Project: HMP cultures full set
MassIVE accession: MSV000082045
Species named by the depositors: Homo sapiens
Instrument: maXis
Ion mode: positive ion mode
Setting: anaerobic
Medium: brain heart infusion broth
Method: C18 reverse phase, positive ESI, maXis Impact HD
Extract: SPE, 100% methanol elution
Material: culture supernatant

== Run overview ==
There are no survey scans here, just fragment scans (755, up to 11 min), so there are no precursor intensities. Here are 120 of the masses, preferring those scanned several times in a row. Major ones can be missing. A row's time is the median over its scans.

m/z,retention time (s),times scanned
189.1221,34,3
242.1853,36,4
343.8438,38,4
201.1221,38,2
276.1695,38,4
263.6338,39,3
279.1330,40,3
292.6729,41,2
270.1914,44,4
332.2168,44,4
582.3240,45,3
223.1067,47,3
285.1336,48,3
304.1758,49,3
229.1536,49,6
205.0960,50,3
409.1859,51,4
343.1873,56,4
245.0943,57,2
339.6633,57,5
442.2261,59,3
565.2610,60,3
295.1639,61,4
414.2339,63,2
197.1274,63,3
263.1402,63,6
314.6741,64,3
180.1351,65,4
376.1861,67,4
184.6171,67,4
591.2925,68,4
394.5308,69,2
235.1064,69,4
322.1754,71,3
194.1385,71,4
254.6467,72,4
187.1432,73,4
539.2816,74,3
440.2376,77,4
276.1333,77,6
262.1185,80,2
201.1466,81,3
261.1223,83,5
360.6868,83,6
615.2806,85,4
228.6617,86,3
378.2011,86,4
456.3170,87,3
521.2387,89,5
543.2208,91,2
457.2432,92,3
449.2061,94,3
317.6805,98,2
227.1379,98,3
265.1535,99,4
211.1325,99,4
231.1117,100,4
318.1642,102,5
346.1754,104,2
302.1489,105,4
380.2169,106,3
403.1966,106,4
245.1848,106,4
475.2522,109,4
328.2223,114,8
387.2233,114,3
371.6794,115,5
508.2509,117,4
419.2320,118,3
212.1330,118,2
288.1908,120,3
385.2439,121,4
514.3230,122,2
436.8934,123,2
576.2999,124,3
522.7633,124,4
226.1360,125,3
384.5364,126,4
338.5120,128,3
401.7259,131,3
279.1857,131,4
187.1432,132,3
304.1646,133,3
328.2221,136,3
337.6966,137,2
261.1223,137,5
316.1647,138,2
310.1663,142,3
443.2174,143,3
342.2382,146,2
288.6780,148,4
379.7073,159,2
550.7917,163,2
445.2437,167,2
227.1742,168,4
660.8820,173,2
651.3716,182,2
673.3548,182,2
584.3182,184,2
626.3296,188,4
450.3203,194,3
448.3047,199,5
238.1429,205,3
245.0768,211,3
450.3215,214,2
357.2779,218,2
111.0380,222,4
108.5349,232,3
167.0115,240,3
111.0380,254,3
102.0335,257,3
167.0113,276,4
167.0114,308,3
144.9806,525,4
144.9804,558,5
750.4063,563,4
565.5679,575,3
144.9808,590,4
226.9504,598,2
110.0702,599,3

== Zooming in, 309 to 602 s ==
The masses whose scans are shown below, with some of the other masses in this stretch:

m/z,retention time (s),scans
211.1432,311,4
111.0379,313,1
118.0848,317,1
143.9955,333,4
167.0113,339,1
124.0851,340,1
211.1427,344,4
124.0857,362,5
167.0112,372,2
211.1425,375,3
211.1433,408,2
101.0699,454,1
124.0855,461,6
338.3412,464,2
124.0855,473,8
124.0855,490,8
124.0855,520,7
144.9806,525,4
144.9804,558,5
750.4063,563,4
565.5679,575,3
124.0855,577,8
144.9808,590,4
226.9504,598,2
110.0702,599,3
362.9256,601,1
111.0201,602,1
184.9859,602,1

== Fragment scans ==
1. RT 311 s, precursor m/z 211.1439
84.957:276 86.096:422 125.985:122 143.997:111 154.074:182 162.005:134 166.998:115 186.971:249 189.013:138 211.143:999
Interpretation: Tentative composition C11H19N2O2+.

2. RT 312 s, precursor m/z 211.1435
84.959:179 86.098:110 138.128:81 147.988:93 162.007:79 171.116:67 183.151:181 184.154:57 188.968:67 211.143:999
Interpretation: Likely formula C11H18N2O2 ([M+H]+, ion C11H19N2O2+).

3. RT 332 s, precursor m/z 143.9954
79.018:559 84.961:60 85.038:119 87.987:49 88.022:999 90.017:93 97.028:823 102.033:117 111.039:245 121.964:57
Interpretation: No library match. No formula scored well. Low-mass fragments fit 79.018 C5H3O+.

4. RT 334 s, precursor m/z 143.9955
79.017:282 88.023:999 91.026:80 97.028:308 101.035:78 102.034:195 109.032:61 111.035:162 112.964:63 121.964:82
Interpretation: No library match. No formula scored well. Low-mass fragments fit 79.017 C5H3O+.

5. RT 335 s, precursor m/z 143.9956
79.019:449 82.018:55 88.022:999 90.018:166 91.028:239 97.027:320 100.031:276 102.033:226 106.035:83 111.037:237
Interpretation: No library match. No formula scored well.

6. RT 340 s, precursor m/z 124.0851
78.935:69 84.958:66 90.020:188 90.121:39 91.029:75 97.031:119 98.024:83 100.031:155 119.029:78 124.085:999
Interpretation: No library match. No formula scored well.

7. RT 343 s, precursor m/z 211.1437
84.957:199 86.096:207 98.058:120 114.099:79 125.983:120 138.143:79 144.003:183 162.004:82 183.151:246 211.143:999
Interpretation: Likely formula C11H18N2O2 ([M+H]+, ion C11H19N2O2+).

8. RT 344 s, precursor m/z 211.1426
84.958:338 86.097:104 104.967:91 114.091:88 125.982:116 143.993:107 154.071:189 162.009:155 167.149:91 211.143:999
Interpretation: Composition C11H19N2O2+; not identified further. This scan alone may not settle the call.

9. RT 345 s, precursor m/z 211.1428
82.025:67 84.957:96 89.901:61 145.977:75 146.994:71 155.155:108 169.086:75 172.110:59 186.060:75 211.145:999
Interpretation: Composition C11H19N2O2+; not identified further. This scan alone may not settle the call.

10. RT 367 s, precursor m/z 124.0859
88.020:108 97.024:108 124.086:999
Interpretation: Tentative composition C6H10N3+. This scan alone may not settle the call.

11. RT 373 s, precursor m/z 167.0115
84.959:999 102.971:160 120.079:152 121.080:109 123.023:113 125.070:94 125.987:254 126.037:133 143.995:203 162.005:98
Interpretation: Probably not a sample metabolite as such: calcium adduct ion, CaC5H7N2O2+.

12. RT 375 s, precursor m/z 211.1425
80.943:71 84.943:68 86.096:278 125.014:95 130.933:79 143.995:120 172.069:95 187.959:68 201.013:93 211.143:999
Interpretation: Tentative composition C11H19N2O2+. This scan alone may not settle the call.

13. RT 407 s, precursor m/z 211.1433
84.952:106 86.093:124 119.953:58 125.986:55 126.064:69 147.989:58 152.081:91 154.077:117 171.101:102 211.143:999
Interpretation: Composition C11H19N2O2+; not identified further. This scan alone may not settle the call.

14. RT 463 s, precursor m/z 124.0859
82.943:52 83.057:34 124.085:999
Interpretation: Composition C6H10N3+; not identified further. This scan alone may not settle the call.

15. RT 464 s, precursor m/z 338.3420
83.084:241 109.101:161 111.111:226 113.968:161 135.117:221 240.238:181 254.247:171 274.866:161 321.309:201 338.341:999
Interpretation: Tentative composition C22H44NO+. Much of the strong signal is not assigned to this ion.

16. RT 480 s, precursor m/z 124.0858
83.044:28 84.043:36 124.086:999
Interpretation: Tentative composition C6H10N3+. This scan alone may not settle the call.

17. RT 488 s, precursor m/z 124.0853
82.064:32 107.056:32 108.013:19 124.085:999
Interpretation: Tentative composition C4H11N3Na+. This scan alone may not settle the call.

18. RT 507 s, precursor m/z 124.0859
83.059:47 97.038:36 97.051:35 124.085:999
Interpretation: Composition C6H10N3+; not identified further. This scan alone may not settle the call.

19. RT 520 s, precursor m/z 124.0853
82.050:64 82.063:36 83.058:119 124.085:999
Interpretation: Tentative composition C4H11N3Na+. This scan alone may not settle the call.
Fragment ions:
- m/z 82.063 C3H9NNa+
- m/z 83.058 C2H8N2Na+
- m/z 124.085 precursor

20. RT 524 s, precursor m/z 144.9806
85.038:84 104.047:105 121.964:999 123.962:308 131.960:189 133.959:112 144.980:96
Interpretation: Tentative composition C2H7ClO3P+. This scan alone may not settle the call. Much of the strong signal is not assigned to this ion.

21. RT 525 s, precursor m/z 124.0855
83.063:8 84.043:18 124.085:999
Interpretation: Tentative composition C4H11N3Na+. This scan alone may not settle the call.

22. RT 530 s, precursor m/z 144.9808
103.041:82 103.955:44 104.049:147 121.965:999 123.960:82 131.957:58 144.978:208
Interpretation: Reads as inorganic or metal-containing ion.

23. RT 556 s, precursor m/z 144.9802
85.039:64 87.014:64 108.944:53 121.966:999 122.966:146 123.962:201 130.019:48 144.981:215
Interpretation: Reads as inorganic or metal-containing ion.

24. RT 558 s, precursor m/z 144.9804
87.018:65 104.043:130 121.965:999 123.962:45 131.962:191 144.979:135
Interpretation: Tentative composition C2H7ClO3P+. This scan alone may not settle the call. Much of the strong signal is not assigned to this ion.

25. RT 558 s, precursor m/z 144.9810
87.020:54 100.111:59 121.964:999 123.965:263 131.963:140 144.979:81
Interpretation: Reads as inorganic or metal-containing ion.

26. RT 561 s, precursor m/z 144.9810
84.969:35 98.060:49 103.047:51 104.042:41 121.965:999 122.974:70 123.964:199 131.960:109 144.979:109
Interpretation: Reads as inorganic or metal-containing ion.

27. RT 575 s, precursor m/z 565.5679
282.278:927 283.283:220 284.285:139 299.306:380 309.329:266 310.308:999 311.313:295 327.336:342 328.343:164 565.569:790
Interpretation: Likely N-[2-(hexadecanoylamino)ethyl]octadecanamide, CCCCCCCCCCCCCCCCCC(=O)NCCNC(=O)CCCCCCCCCCCCCCC or a close isomer (C36H72N2O2, [M+H]+).
Fragment ions:
- m/z 282.278 C18H36NO+
- m/z 299.306 C18H39N2O+
- m/z 310.308 C20H40NO+
- m/z 327.336 C20H43N2O+
- m/z 565.569 precursor

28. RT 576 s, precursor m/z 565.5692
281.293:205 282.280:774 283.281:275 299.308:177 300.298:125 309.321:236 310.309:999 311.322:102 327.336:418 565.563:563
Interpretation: Likely N-[2-(hexadecanoylamino)ethyl]octadecanamide, CCCCCCCCCCCCCCCCCC(=O)NCCNC(=O)CCCCCCCCCCCCCCC or a close isomer (C36H72N2O2, [M+H]+). Likely class: Fatty Acyls. This scan alone may not settle the call.
Fragment ions:
- m/z 281.293 C18H37N2+
- m/z 282.280 C18H36NO+
- m/z 310.309 C20H40NO+
- m/z 327.336 C20H43N2O+
- m/z 565.563 precursor

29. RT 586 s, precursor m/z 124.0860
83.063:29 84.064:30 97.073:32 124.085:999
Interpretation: Composition C6H10N3+; not identified further. This scan alone may not settle the call.

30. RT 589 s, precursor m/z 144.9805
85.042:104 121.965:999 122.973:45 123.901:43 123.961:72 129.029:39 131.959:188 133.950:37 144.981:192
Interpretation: Reads as inorganic or metal-containing ion.

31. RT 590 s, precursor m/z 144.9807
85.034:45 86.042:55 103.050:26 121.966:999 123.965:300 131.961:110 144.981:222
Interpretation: Reads as inorganic or metal-containing ion.

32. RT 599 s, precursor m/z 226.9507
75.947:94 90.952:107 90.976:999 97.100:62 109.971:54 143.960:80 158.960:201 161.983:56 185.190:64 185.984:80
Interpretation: Reads as salt cluster ion.

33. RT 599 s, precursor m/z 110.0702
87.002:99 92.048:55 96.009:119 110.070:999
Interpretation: Composition C5H8N3+; not identified further. This scan alone may not settle the call.

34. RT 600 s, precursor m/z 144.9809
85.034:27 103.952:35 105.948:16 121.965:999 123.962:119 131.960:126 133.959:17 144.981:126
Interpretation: Reads as inorganic or metal-containing ion.

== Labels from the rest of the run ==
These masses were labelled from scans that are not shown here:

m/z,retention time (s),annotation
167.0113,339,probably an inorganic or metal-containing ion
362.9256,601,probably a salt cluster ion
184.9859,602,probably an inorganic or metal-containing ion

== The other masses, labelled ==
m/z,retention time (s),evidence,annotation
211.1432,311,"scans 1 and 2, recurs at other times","probably C11H18N2O2 [M+H]+ (perhaps background, or a peak's tail)"
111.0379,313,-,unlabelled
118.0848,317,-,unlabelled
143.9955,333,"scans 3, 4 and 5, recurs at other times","unlabelled (perhaps background, or a peak's tail)"
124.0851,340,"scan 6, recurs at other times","unlabelled (perhaps background, or a peak's tail)"
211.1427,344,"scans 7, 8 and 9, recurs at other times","probably C11H18N2O2 [M+H]+ (perhaps background, or a peak's tail)"
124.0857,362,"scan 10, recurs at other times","tentatively C6H10N3+ (perhaps background, or a peak's tail)"
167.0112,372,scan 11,probably a calcium adduct ion
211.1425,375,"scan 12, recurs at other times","tentatively C11H19N2O2+ (perhaps background, or a peak's tail)"
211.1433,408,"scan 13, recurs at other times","probably C11H19N2O2+ (perhaps background, or a peak's tail)"
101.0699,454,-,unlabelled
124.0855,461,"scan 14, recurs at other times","probably C6H10N3+ (perhaps background, or a peak's tail)"
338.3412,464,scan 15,tentatively C22H44NO+ (the spectrum may be mixed)
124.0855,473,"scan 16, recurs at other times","tentatively C6H10N3+ (perhaps background, or a peak's tail)"
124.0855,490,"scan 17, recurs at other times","tentatively C4H11N3Na+ (perhaps background, or a peak's tail)"
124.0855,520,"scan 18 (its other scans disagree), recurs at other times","probably C6H10N3+ (perhaps background, or a peak's tail)"
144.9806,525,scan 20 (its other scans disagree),tentatively C2H7ClO3P+ (the spectrum may be mixed)
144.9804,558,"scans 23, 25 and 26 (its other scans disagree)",probably an inorganic or metal-containing ion
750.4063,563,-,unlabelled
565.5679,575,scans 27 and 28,"likely N-[2-(hexadecanoylamino)ethyl]octadecanamide or an isomer, C36H72N2O2 [M+H]+, usually a lab contaminant"
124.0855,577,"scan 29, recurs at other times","probably C6H10N3+ (perhaps background, or a peak's tail)"
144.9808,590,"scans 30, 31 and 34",probably an inorganic or metal-containing ion
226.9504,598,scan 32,probably a salt cluster ion
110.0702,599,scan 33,probably C5H8N3+
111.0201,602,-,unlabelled